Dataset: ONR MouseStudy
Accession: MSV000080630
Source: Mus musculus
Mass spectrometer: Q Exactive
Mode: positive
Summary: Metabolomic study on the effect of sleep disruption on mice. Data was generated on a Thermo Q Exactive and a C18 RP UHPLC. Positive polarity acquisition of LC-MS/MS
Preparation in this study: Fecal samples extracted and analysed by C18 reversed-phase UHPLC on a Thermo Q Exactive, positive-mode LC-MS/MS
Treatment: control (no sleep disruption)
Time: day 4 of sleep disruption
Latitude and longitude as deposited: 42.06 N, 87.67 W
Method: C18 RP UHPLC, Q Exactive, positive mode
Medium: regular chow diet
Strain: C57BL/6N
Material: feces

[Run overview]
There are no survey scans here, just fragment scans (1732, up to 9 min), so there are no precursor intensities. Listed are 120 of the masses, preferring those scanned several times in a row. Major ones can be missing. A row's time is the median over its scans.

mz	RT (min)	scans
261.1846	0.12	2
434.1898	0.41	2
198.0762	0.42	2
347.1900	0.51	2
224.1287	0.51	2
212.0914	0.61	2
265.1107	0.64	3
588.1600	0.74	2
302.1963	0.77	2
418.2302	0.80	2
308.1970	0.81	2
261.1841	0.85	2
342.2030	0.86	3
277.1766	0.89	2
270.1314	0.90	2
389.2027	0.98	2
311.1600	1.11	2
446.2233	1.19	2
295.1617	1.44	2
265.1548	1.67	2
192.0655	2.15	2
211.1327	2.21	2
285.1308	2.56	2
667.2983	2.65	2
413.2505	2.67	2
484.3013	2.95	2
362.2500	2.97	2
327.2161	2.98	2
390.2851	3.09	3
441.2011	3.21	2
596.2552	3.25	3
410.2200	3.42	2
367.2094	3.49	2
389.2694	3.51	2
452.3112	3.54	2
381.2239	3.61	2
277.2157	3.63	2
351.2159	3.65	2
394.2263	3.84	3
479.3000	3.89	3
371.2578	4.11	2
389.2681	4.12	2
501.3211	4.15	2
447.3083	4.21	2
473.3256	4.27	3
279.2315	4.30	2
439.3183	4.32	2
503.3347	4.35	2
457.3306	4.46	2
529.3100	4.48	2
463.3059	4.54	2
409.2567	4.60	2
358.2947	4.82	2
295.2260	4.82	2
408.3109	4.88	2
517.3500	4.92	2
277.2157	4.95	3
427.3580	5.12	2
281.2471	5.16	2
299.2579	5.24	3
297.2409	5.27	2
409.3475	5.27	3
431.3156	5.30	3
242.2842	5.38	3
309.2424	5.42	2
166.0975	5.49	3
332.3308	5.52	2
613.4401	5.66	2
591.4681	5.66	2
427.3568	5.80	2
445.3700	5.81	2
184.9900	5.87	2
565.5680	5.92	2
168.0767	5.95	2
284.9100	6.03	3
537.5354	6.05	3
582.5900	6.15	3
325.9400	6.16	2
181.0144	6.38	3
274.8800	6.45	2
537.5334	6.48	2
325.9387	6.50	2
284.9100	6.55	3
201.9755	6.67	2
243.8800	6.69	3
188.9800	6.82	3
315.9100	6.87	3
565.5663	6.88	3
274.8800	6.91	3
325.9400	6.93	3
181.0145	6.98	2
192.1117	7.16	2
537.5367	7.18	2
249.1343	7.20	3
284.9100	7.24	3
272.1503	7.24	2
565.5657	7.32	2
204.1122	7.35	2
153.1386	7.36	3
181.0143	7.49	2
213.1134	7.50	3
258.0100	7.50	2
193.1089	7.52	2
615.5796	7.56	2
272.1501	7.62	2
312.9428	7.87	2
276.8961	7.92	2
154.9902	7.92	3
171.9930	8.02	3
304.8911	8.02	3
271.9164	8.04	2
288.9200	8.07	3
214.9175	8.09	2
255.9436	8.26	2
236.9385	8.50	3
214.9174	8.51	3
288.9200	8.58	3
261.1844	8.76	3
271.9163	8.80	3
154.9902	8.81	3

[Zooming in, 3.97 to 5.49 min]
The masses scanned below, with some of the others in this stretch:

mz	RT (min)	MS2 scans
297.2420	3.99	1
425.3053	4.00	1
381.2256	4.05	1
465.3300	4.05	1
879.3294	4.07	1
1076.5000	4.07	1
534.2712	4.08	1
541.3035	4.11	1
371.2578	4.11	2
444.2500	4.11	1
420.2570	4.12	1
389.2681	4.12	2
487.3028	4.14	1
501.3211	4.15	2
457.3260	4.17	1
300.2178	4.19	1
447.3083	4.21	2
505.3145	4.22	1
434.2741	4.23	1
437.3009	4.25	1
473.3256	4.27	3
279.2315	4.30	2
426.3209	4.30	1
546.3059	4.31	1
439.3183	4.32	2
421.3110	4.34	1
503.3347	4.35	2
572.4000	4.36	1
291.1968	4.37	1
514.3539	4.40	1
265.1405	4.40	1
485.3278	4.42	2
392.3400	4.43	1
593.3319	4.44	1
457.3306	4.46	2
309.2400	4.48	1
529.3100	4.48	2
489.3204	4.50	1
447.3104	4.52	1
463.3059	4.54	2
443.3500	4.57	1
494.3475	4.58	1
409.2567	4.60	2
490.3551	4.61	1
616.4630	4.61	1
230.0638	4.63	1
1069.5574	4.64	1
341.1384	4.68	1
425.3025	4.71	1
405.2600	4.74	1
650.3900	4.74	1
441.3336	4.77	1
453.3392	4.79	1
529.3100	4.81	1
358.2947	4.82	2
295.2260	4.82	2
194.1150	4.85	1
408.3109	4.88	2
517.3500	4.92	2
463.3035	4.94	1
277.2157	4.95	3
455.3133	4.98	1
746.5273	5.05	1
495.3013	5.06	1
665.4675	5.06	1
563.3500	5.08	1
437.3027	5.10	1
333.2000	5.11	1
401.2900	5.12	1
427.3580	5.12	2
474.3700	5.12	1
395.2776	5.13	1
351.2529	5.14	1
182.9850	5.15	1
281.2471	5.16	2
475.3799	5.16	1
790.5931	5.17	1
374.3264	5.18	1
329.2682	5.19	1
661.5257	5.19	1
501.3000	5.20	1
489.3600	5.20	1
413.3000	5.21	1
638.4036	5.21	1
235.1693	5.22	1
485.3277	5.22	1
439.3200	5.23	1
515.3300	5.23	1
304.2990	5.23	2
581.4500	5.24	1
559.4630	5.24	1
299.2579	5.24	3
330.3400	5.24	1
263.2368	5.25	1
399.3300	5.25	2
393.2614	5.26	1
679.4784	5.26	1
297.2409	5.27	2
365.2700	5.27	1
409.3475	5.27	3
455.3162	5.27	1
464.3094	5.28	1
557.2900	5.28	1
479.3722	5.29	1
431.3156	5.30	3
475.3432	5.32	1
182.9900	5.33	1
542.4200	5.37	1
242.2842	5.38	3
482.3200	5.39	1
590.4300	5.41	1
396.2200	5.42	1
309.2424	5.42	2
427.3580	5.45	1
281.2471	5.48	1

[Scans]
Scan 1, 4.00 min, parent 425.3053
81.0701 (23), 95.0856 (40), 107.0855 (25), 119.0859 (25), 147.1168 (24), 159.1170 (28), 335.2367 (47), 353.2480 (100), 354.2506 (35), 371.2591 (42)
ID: Ion formula probably C28H41O3+. Estimated probability 0.74.
Fragment ions: m/z 81.0701 C6H9+; m/z 95.0856 C7H11+; m/z 107.0855 C8H11+; m/z 119.0859 C9H11+; m/z 147.1168 C11H15+; m/z 159.1170 C12H15+; m/z 335.2367 C24H31O+ (loss of C4H10O2); m/z 353.2480 C24H33O2+ (loss of C4H8O); m/z 371.2591 C24H35O3+ (loss of C4H6)

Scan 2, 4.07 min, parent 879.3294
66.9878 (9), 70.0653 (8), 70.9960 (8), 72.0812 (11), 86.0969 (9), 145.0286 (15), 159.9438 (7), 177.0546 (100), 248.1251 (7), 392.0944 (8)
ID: Small ions: 86.0969 C5H12N+, 72.0812 C4H10N+, 70.0653 C4H8N+. No formula scored well. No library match.

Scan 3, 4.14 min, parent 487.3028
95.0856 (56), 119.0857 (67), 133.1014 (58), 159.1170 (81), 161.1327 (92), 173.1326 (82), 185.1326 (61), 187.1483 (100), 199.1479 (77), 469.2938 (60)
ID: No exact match. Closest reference: ilexgeninA, CC1CCC2(C(=O)O)CCC3(C)C(=CCC4C5(C)CCC(O)C(C)(C(=O)O)C5CCC43C)C2C1(C)O ([M+H]+ 503.3367), shifted by -16.0313 (-CH4). That gives C29H42O6 ([M+H]+). The scaffold is a hypothesis.
Fragment ions: m/z 95.0856 C7H11+; m/z 119.0857 C9H11+; m/z 133.1014 C10H13+; m/z 159.1170 C12H15+; m/z 161.1327 C12H17+; m/z 173.1326 C13H17+; m/z 185.1326 C14H17+; m/z 187.1483 C14H19+; m/z 199.1479 C15H19+; m/z 469.2938 C29H41O5+ (loss of H2O)

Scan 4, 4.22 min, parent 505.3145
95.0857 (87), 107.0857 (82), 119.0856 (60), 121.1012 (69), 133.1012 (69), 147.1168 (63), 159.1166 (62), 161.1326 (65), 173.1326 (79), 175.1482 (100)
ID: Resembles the [M+H]+ spectrum of ilexgeninA (CC1CCC2(C(=O)O)CCC3(C)C(=CCC4C5(C)CCC(O)C(C)(C(=O)O)C5CCC43C)C2C1(C)O, m/z 503.3367); the precursor differs by +O -CH2. So [M+H]+ of C29H44O7. The scaffold is a hypothesis.
Fragment ions: m/z 95.0857 C7H11+; m/z 107.0857 C8H11+; m/z 119.0856 C9H11+; m/z 121.1012 C9H13+; m/z 133.1012 C10H13+; m/z 147.1168 C11H15+; m/z 159.1166 C12H15+; m/z 161.1326 C12H17+; m/z 173.1326 C13H17+; m/z 175.1482 C13H19+

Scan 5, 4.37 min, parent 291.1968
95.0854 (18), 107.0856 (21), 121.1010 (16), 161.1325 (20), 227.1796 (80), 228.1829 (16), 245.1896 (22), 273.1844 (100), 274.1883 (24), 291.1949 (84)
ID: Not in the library, but it fragments like Haageanolide (C=C1C(=O)OC2C=C(C)CCC=C(C)C(O)CC12) offset by +42.0470 = +C3H6. Ion C18H27O3+, neutral C18H26O3. The link is tentative.
Fragment ions: m/z 95.0854 C7H11+; m/z 107.0856 C8H11+; m/z 121.1010 C9H13+; m/z 161.1325 C12H17+; m/z 227.1796 C17H23+ (loss of CH2O2 + H2O); m/z 245.1896 C17H25O+ (loss of CH2O2); m/z 273.1844 C18H25O2+ (loss of H2O); m/z 291.1949 C18H27O3+ (precursor)

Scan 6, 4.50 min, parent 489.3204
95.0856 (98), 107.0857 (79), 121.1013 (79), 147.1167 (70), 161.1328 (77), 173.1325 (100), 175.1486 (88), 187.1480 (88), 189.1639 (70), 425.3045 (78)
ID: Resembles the [M+H]+ spectrum of ilexgeninA (CC1CCC2(C(=O)O)CCC3(C)C(=CCC4C5(C)CCC(O)C(C)(C(=O)O)C5CCC43C)C2C1(C)O, m/z 503.3367); the precursor differs by -CH2. So [M+H]+ of C29H44O6. Reads as one CH2 fewer (demethylated form or lower homolog). Treat the relationship as a lead only.
Fragment ions: m/z 95.0856 C7H11+; m/z 107.0857 C8H11+; m/z 121.1013 C9H13+; m/z 147.1167 C11H15+; m/z 161.1328 C12H17+; m/z 173.1325 C13H17+; m/z 175.1486 C13H19+; m/z 187.1480 C14H19+; m/z 189.1639 C14H21+; m/z 425.3045 C28H41O3+ (loss of CH2O2 + H2O)

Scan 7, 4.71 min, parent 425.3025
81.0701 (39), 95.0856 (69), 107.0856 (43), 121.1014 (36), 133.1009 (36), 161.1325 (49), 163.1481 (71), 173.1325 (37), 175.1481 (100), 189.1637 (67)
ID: Ion formula C28H41O3+; adduct and structure open. Estimated probability 1.00.
Fragment ions: m/z 81.0701 C6H9+; m/z 95.0856 C7H11+; m/z 107.0856 C8H11+; m/z 121.1014 C9H13+; m/z 133.1009 C10H13+; m/z 161.1325 C12H17+; m/z 163.1481 C12H19+; m/z 173.1325 C13H17+; m/z 175.1481 C13H19+; m/z 189.1637 C14H21+

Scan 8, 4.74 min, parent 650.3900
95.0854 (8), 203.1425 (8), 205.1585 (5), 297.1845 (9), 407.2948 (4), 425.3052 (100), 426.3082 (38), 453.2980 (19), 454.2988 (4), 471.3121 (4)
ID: Ion formula C35H56NO10+; adduct and structure open. Estimated probability 0.98.
Fragment ions: m/z 95.0854 C7H11+; m/z 203.1425 C14H19O+; m/z 205.1585 C14H21O+; m/z 297.1845 C20H25O2+; m/z 407.2948 C28H39O2+; m/z 425.3052 C28H41O3+; m/z 453.2980 C29H41O4+; m/z 471.3121 C29H43O5+

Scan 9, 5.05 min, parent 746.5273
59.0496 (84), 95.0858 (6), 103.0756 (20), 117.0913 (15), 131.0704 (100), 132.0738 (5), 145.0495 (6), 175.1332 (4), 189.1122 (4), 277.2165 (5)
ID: Likely formula C36H72O14 ([M+NH4]+, ion C36H76NO14+). Estimated probability 0.92.
Ranked candidates for C36H72O14 [M+NH4]+: 15% CC(O)COC(C)COC(C)COC(C)COC(C)COC(C)COC(C)COC(C)COC(C)COC(C)COC(C)COCCC(=O)O; 85% something else
Fragment ions: m/z 59.0496 C3H7O+; m/z 95.0858 C7H11+; m/z 103.0756 C5H11O2+; m/z 117.0913 C6H13O2+; m/z 131.0704 C6H11O3+; m/z 145.0495 C6H9O4+; m/z 175.1332 C9H19O3+; m/z 189.1122 C9H17O4+; m/z 277.2165 C18H29O2+

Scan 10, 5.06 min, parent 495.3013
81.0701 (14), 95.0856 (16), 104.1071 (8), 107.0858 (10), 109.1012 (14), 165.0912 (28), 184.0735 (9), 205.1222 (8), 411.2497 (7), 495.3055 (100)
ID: Small ions: 109.1012 C8H13+, 107.0858 C8H11+, 104.1071 C5H14NO+, 95.0856 C7H11+, 81.0701 C6H9+. No formula scored well. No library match.

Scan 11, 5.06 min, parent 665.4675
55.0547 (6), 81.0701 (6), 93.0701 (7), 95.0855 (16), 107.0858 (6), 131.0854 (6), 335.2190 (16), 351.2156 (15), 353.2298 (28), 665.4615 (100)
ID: Ion formula probably C34H66NO11+. What was isolated is the M+1 isotope of that ion. Estimated probability 0.55.

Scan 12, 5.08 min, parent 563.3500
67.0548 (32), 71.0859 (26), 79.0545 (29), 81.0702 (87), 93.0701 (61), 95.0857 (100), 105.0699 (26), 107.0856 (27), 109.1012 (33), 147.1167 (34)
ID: Small ions: 147.1167 C11H15+, 109.1012 C8H13+, 107.0856 C8H11+, 105.0699 C8H9+, 95.0857 C7H11+, 93.0701 C7H9+, 81.0702 C6H9+, 79.0545 C6H7+, 71.0859 C5H11+, 67.0548 C5H7+. No formula scored well. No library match.

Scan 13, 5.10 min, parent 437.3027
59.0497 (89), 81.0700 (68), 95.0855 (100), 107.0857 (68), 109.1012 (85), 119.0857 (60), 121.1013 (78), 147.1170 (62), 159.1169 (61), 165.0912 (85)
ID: Ion formula C29H41O3+; adduct and structure open. A better scan would help confirm this. Estimated probability 0.92.
Fragment ions: m/z 59.0497 C3H7O+; m/z 81.0700 C6H9+; m/z 95.0855 C7H11+; m/z 107.0857 C8H11+; m/z 109.1012 C8H13+; m/z 119.0857 C9H11+; m/z 121.1013 C9H13+; m/z 147.1170 C11H15+; m/z 159.1169 C12H15+; m/z 165.0912 C10H13O2+

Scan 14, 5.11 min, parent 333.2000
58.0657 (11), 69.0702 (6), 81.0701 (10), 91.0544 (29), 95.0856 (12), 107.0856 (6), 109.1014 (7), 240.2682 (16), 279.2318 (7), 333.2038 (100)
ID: Small ions: 109.1014 C8H13+, 107.0856 C8H11+, 95.0856 C7H11+, 91.0544 C7H7+, 81.0701 C6H9+, 69.0702 C5H9+, 58.0657 C3H8N+. No formula scored well. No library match.

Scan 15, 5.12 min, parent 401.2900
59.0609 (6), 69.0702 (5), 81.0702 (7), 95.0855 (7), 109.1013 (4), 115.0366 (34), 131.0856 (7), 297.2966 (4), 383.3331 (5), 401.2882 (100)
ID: Small ions: 131.0856 C10H11+, 109.1013 C8H13+, 95.0855 C7H11+, 81.0702 C6H9+, 69.0702 C5H9+, 59.0609 C2H7N2+. No formula scored well. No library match.

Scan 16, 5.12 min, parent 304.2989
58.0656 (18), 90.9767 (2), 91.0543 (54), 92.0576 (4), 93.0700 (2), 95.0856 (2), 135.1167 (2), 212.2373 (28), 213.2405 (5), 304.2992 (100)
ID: Likely Benzododecinium, CCCCCCCCCCCC[N+](C)(C)Cc1ccccc1 or a close isomer (C21H38N, [M]+). Estimated probability 0.79.
Fragment ions: m/z 58.0656 C3H8N+; m/z 91.0543 C7H7+; m/z 95.0856 C7H11+; m/z 212.2373 C14H30N+ (loss of C7H8); m/z 304.2992 C21H38N+ (precursor)

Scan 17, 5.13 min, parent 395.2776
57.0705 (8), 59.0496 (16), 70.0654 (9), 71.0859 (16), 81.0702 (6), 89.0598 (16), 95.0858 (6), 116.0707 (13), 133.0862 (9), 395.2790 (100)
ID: Small ions: 116.0707 C5H10NO2+, 95.0858 C7H11+, 89.0598 C4H9O2+, 81.0702 C6H9+, 71.0859 C5H11+, 70.0654 C4H8N+, 59.0496 C3H7O+, 57.0705 C4H9+. No formula scored well. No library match.

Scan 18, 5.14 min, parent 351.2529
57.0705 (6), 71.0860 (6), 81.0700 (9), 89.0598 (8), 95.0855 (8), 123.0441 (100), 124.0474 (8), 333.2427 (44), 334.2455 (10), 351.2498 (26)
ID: Ion formula C21H35O4+; adduct and structure open. A better scan would help confirm this. Estimated probability 0.94.
Fragment ions: m/z 57.0705 C4H9+; m/z 71.0860 C5H11+; m/z 81.0700 C6H9+; m/z 95.0855 C7H11+; m/z 123.0441 C7H7O2+; m/z 333.2427 C21H33O3+ (loss of H2O); m/z 351.2498 C21H35O4+ (precursor)

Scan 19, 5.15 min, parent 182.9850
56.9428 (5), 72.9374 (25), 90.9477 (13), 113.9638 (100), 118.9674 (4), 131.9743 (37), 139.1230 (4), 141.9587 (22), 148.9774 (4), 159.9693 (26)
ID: Reads as inorganic or metal-containing ion. Estimated probability 0.80.

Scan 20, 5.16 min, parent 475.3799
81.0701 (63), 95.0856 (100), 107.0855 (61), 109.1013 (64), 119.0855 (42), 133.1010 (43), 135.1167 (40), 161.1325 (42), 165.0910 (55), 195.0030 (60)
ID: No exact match. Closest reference: Protopanaxadiol, CC(C)=CCCC(C)(O)C1CCC2(C)C1C(O)CC1C3(C)CCC(O)C(C)(C)C3CCC12C ([M+H-H2O]+ 443.3884), shifted by +31.9898 (+O2). That gives C30H51O4+. Treat the relationship as a lead only.
Fragment ions: m/z 81.0701 C6H9+; m/z 95.0856 C7H11+; m/z 107.0855 C8H11+; m/z 109.1013 C8H13+; m/z 119.0855 C9H11+; m/z 133.1010 C10H13+; m/z 135.1167 C10H15+; m/z 161.1325 C12H17+; m/z 165.0910 C10H13O2+

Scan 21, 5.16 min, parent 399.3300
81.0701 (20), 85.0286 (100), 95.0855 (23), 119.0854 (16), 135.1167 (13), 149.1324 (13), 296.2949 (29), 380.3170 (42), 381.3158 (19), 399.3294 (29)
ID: Small ions: 149.1324 C11H17+, 135.1167 C10H15+, 119.0854 C9H11+, 95.0855 C7H11+, 85.0286 C4H5O2+, 81.0701 C6H9+. No formula scored well. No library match.

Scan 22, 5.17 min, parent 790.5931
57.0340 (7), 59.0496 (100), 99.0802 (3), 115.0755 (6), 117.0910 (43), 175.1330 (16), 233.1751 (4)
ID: [M+NH4]+ of C39H80O14, probably CC(O)COC(C)COC(C)COC(C)COC(C)COC(C)COC(C)COC(C)COC(C)COC(C)COC(C)COC(C)COC(C)CO. Estimated probability 0.77. Likely class: Organooxygen compounds.
Ranked candidates for C39H80O14 [M+NH4]+: 77% CC(O)COC(C)COC(C)COC(C)COC(C)COC(C)COC(C)COC(C)COC(C)COC(C)COC(C)COC(C)COC(C)CO; 23% something else
Fragment ions: m/z 57.0340 C3H5O+; m/z 59.0496 C3H7O+; m/z 115.0755 C6H11O2+; m/z 117.0910 C6H13O2+; m/z 175.1330 C9H19O3+; m/z 233.1751 C12H25O4+

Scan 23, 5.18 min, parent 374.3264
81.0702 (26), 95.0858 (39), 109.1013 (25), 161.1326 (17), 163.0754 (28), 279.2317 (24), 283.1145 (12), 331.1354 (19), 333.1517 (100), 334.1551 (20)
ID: Small ions: 161.1326 C12H17+, 109.1013 C8H13+, 95.0858 C7H11+, 81.0702 C6H9+. No formula scored well. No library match.

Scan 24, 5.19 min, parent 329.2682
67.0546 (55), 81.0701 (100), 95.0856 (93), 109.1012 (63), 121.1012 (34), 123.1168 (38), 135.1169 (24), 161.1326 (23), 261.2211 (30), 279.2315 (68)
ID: Likely formula C19H36O4 ([M+H]+, ion C19H37O4+). Estimated probability 0.86.
Fragment ions: m/z 67.0546 C5H7+; m/z 81.0701 C6H9+; m/z 95.0856 C7H11+; m/z 109.1012 C8H13+; m/z 121.1012 C9H13+; m/z 123.1168 C9H15+; m/z 135.1169 C10H15+; m/z 161.1326 C12H17+; m/z 261.2211 C18H29O+; m/z 279.2315 C18H31O2+

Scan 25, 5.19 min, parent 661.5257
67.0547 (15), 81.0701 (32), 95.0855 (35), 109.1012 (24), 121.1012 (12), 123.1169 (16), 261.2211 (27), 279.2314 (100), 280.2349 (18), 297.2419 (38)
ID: Tentative formulas, best first: C37H73O9+, score 0.56. Top candidate: [M+H]+ of C37H72O9. If C37H73O9+: peaks explained: 297.2419 C18H33O3+, 279.2314 C18H31O2+, 261.2211 C18H29O+, 123.1169 C9H15+, 121.1012 C9H13+, 109.1012 C8H13+, 95.0855 C7H11+, 81.0701 C6H9+, 67.0547 C5H7+. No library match.

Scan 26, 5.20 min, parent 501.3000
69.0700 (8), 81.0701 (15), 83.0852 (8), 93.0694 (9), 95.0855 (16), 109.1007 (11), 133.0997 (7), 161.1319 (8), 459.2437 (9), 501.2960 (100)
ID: C28H46KO5+ fits the precursor's mass; [M+K]+ of C28H46O5. Structure not assigned.
Fragment ions: m/z 69.0700 C5H9+; m/z 81.0701 C6H9+; m/z 83.0852 C6H11+; m/z 93.0694 C7H9+; m/z 95.0855 C7H11+; m/z 109.1007 C8H13+; m/z 161.1319 C12H17+; m/z 501.2960 C28H46KO5+ (precursor)

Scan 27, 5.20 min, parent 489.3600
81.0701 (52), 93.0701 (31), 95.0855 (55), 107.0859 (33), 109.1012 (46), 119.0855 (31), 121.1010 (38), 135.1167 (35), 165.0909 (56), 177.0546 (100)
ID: Ion formula probably C30H49O5+. A better scan would help confirm this. Estimated probability 0.81.
Fragment ions: m/z 81.0701 C6H9+; m/z 93.0701 C7H9+; m/z 95.0855 C7H11+; m/z 107.0859 C8H11+; m/z 109.1012 C8H13+; m/z 119.0855 C9H11+; m/z 121.1010 C9H13+; m/z 135.1167 C10H15+; m/z 165.0909 C10H13O2+; m/z 177.0546 C10H9O3+

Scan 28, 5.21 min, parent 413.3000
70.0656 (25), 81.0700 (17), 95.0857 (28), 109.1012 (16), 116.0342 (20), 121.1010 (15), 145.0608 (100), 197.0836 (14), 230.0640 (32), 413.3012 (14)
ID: Small ions: 145.0608 C5H9N2O3+, 121.1010 C9H13+, 116.0342 C4H6NO3+, 109.1012 C8H13+, 95.0857 C7H11+, 81.0700 C6H9+, 70.0656 C4H8N+. No formula scored well. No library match.

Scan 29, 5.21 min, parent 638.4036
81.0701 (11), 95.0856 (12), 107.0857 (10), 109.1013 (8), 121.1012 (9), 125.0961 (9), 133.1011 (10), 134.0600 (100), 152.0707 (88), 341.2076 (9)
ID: Tentatively CNc1ccccc1C(=O)OC1CC2(C)C(O)CC3(C)C(C(=O)CC4C5(C)CCC(O)C(C)(CO)C5CCC43C)C2CC1(C)C=O or a related isomer (C38H55NO7, [M+H]+). Estimated probability 0.52. Likely class: Prenol lipids. A better scan would help confirm this.
Ranked candidates for C38H55NO7 [M+H]+: 36% CNc1ccccc1C(=O)OC1CC2(C)C(O)CC3(C)C(C(=O)CC4C5(C)CCC(O)C(C)(CO)C5CCC43C)C2CC1(C)C=O; 15% CNc1ccccc1C(=O)OC1CC2(C)C(O)CC3(C)C4(C)CCC5C(C)(CO)C(O)CCC5(C)C4CC4OC43C2CC1(C)C=O; 49% something else
Fragment ions: m/z 81.0701 C6H9+; m/z 95.0856 C7H11+; m/z 107.0857 C8H11+; m/z 109.1013 C8H13+; m/z 121.1012 C9H13+; m/z 125.0961 C8H13O+; m/z 133.1011 C10H13+; m/z 134.0600 C8H8NO+; m/z 152.0707 C8H10NO2+

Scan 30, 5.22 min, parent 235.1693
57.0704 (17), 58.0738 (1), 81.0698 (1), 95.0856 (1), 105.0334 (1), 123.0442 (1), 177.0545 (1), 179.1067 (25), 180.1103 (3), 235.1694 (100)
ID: [M+H]+ of C15H22O2, probably 3,5-Ditert-butyl-4-hydroxybenzaldehyde, CC(C)(C)c1cc(C=O)cc(C(C)(C)C)c1O. Estimated probability 0.88.
Ranked candidates for C15H22O2 [M+H]+: 88% 3,5-Ditert-butyl-4-hydroxybenzaldehyde, CC(C)(C)c1cc(C=O)cc(C(C)(C)C)c1O; 6% 3,5-Di-tert-butylsalicylaldehyde, CC(C)(C)c1cc(C=O)c(O)c(C(C)(C)C)c1; 6% something else
Fragment ions: m/z 57.0704 C4H9+ (piece *C(C)(C)C); m/z 95.0856 C7H11+; m/z 123.0442 C7H7O2+; m/z 179.1067 C11H15O2+ (piece *c1cc(C=O)cc(C(C)(C)C)c1O); m/z 235.1694 C15H23O2+ (precursor)

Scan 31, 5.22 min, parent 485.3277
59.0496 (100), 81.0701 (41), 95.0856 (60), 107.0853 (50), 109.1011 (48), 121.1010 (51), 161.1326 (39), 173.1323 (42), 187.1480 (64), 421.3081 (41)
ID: Comes out with scan 26, and the two masses fit one molecule, C28H46O5, as [M+K]+ there and [M+Na]+ here. From this scan alone: Small ions: 173.1323 C13H17+, 161.1326 C12H17+, 121.1010 C9H13+, 109.1011 C8H13+, 107.0853 C8H11+, 95.0856 C7H11+, 81.0701 C6H9+, 59.0496 C3H7O+. No formula scored well. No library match.

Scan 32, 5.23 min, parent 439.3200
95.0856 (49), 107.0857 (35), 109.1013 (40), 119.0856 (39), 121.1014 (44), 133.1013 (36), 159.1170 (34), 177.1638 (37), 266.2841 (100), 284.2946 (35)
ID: Ion formula C29H43O3+; adduct and structure open. Estimated probability 0.99.
Fragment ions: m/z 95.0856 C7H11+; m/z 107.0857 C8H11+; m/z 109.1013 C8H13+; m/z 119.0856 C9H11+; m/z 121.1014 C9H13+; m/z 133.1013 C10H13+; m/z 159.1170 C12H15+; m/z 177.1638 C13H21+

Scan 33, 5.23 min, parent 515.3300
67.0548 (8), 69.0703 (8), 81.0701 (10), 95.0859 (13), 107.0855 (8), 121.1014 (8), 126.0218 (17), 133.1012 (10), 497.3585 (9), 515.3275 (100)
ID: Small ions: 133.1012 C10H13+, 121.1014 C9H13+, 107.0855 C8H11+, 95.0859 C7H11+, 81.0701 C6H9+, 69.0703 C5H9+, 67.0548 C5H7+. No formula scored well. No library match.

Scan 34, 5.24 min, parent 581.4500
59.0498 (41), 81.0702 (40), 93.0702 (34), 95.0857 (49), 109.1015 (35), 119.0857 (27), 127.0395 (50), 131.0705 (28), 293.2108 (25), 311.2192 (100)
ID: Small ions: 127.0395 C6H7O3+, 119.0857 C9H11+, 109.1015 C8H13+, 95.0857 C7H11+, 93.0702 C7H9+, 81.0702 C6H9+, 59.0498 C3H7O+. No formula scored well. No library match.

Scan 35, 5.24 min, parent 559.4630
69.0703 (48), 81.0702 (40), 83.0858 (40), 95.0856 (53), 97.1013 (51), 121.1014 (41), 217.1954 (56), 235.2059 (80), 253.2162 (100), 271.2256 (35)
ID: Small ions: 121.1014 C9H13+, 97.1013 C7H13+, 95.0856 C7H11+, 83.0858 C6H11+, 81.0702 C6H9+, 69.0703 C5H9+. Tentative formulas, best first: C36H64O2P+, score 0.11. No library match.

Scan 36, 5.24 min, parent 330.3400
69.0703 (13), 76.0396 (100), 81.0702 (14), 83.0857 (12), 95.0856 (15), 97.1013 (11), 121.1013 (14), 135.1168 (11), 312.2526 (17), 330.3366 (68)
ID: Small ions: 121.1013 C9H13+, 97.1013 C7H13+, 95.0856 C7H11+, 83.0857 C6H11+, 81.0702 C6H9+, 76.0396 C2H6NO2+, 69.0703 C5H9+. No formula scored well. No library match.

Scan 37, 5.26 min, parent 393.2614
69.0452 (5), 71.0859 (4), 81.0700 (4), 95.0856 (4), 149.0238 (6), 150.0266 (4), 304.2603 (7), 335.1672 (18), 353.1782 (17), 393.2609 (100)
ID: Ion formula probably C21H38NaO5+. Another ion of the same compound would help confirm this.

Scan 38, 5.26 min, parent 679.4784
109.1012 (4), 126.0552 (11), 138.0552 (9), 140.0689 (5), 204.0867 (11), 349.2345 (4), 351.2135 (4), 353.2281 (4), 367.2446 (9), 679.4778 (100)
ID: Small ions: 109.1012 C8H13+. No formula scored well. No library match.

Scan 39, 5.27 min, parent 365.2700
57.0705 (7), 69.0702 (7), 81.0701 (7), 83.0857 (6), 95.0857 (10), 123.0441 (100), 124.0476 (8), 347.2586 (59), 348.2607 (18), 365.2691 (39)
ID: Ion formula C22H37O4+; adduct and structure open. Estimated probability 0.99.
Fragment ions: m/z 57.0705 C4H9+; m/z 69.0702 C5H9+; m/z 81.0701 C6H9+; m/z 83.0857 C6H11+; m/z 95.0857 C7H11+; m/z 123.0441 C7H7O2+; m/z 347.2586 C22H35O3+ (loss of H2O); m/z 365.2691 C22H37O4+ (precursor)

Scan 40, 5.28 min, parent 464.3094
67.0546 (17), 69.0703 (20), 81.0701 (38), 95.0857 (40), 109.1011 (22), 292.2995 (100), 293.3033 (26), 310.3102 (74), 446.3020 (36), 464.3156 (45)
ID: Small ions: 109.1011 C8H13+, 95.0857 C7H11+, 81.0701 C6H9+, 69.0703 C5H9+, 67.0546 C5H7+. Tentative formulas, best first: C25H42N3O5+, score 0.22. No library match.

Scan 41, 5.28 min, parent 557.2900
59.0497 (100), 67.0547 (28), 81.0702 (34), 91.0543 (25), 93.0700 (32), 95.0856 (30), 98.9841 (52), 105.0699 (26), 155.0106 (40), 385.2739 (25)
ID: A weak lead: LPG 22:6, C28H45O9P, [M+H]+. Estimated probability 0.61.
Fragment ions: m/z 59.0497 C3H7O+; m/z 67.0547 C5H7+; m/z 81.0702 C6H9+; m/z 91.0543 C7H7+; m/z 93.0700 C7H9+; m/z 95.0856 C7H11+; m/z 98.9841 H4O4P+; m/z 105.0699 C8H9+; m/z 155.0106 C3H8O5P+

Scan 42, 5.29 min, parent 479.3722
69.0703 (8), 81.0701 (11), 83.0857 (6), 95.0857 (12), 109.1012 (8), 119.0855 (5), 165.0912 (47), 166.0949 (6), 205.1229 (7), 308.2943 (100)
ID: Ion formula C29H51O5+; adduct and structure open. A better scan would help confirm this.

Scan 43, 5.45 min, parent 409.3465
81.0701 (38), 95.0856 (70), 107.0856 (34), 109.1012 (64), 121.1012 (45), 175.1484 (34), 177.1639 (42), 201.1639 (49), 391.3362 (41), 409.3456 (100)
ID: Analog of 17(21)-Hopen-6-one (CC(C)C1=C2CCC3(C)C(CCC4C5(C)CCCC(C)(C)C5C(=O)CC43C)C2(C)CC1); mass difference -16.0313, -CH4. Likely C29H44O, observed as [M+H]+. The scaffold is a hypothesis.
Fragment ions: m/z 81.0701 C6H9+; m/z 95.0856 C7H11+; m/z 107.0856 C8H11+; m/z 109.1012 C8H13+; m/z 121.1012 C9H13+; m/z 175.1484 C13H19+; m/z 177.1639 C13H21+; m/z 201.1639 C15H21+; m/z 391.3362 C29H43+ (loss of H2O); m/z 409.3456 C29H45O+ (precursor)

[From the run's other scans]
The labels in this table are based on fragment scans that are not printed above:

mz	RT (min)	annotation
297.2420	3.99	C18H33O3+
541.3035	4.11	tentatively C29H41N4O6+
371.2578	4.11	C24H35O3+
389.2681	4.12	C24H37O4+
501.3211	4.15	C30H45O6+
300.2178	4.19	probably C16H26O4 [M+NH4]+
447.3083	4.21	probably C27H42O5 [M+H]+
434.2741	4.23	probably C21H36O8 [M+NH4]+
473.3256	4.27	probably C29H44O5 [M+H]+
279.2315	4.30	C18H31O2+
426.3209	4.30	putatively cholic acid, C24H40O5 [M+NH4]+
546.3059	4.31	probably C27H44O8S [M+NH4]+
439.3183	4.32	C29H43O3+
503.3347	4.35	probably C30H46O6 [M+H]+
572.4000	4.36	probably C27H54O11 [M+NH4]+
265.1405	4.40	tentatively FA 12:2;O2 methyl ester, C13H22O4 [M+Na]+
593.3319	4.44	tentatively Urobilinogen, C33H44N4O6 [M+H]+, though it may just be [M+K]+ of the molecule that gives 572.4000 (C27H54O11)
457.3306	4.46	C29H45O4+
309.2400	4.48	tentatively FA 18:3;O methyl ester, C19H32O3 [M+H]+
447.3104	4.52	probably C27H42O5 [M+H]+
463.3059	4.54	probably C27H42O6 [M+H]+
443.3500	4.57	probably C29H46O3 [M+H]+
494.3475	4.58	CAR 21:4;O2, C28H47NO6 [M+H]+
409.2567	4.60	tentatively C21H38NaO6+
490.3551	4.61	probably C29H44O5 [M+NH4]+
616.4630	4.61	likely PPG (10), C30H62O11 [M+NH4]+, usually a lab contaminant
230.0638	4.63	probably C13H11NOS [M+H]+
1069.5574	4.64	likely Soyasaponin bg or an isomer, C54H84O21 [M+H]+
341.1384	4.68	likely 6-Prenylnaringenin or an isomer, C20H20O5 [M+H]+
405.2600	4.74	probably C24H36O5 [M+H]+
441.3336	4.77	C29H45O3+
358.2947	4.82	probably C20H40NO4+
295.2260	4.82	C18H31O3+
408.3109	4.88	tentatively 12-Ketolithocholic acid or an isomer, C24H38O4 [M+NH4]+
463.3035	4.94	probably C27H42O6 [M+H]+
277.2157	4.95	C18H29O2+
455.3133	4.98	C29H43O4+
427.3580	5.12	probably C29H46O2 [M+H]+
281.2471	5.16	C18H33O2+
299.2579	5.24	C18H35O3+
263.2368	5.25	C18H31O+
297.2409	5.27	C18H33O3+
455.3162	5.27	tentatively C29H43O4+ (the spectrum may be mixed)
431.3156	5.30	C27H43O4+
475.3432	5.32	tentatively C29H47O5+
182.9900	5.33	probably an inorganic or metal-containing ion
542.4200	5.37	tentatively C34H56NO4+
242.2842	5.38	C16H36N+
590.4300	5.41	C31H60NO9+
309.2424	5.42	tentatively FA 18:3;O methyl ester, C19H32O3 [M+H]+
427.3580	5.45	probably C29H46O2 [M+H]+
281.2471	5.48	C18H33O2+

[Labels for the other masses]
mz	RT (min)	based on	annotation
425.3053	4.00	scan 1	tentatively C28H41O3+
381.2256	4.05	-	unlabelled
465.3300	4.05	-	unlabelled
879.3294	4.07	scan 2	unlabelled
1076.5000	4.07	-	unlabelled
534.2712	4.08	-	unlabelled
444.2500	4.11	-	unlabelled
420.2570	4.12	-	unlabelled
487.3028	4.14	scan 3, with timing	probably [M+H-H2O]+ of the molecule that gives 505.3145 (C29H44O7)
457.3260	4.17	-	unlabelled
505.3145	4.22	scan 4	probably C29H44O7 [M+H]+
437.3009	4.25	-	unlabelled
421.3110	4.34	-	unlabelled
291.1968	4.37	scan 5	C18H27O3+
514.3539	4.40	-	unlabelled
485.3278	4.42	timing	probably [M+H-H2O]+ of the molecule that gives 503.3347 (C30H46O6)
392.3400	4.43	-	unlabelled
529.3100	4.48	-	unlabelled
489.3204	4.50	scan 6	probably C29H44O6 [M+H]+
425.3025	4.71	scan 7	C28H41O3+
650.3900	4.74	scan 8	C35H56NO10+
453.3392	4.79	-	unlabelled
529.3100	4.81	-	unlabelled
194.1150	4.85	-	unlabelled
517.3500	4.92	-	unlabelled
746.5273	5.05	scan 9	probably C36H72O14 [M+NH4]+
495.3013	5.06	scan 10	unlabelled
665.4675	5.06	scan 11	perhaps an isotope peak of C34H66NO11+
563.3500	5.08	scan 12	unlabelled
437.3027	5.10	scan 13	probably C29H41O3+
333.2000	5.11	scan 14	unlabelled
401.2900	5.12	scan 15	unlabelled
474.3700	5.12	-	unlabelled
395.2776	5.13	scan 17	unlabelled
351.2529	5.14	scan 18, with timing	probably C21H35O4+, though it may just be [M+Na]+ of the molecule that gives 329.2682 (C19H36O4)
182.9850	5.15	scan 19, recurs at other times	probably an inorganic or metal-containing ion (perhaps background, or a peak's tail)
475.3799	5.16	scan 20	C30H51O4+
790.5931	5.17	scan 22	likely CC(O)COC(C)COC(C)COC(C)COC(C)COC(C)COC(C)COC(C)COC(C)COC(C)COC(C)COC(C)COC(C)CO, C39H80O14 [M+NH4]+, usually a lab contaminant
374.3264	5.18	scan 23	unlabelled
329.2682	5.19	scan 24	probably C19H36O4 [M+H]+
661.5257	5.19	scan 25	unlabelled
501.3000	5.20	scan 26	probably C28H46O5 [M+K]+
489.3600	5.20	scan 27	tentatively C30H49O5+
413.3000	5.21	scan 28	unlabelled
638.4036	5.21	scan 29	tentatively CNc1ccccc1C(=O)OC1CC2(C)C(O)CC3(C)C(C(=O)CC4C5(C)CCC(O)C(C)(CO)C5CCC43C)C2CC1(C)C=O or an isomer, C38H55NO7 [M+H]+
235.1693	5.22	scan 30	likely 3,5-Ditert-butyl-4-hydroxybenzaldehyde, C15H22O2 [M+H]+, usually a lab contaminant
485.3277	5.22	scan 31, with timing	probably [M+Na]+ of the molecule that gives 501.3000 (C28H46O5)
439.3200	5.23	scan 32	C29H43O3+
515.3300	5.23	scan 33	unlabelled
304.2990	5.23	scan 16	likely Benzododecinium or an isomer, C21H38N [M]+, usually a lab contaminant
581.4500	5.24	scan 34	unlabelled
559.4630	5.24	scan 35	unlabelled
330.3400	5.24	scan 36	unlabelled
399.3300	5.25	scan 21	unlabelled
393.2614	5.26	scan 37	tentatively C21H38NaO5+
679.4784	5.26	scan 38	unlabelled
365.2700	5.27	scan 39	C22H37O4+
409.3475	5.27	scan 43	probably C29H44O [M+H]+
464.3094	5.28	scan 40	unlabelled
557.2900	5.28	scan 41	tentatively LPG 22:6, C28H45O9P [M+H]+
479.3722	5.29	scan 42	probably C29H51O5+
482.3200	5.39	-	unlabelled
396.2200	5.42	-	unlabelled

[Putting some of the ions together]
- At 4.22 min, 2 masses probably come from one molecule, C29H44O7: 505.3145 [M+H]+ and 487.3028 [M+H-H2O]+.
- At 4.35 min, 2 masses probably come from one molecule, C30H46O6: 503.3347 [M+H]+ and 485.3278 [M+H-H2O]+.
- At 5.20 min, 2 masses probably come from one molecule, C28H46O5: 501.3000 [M+K]+ and 485.3277 [M+Na]+.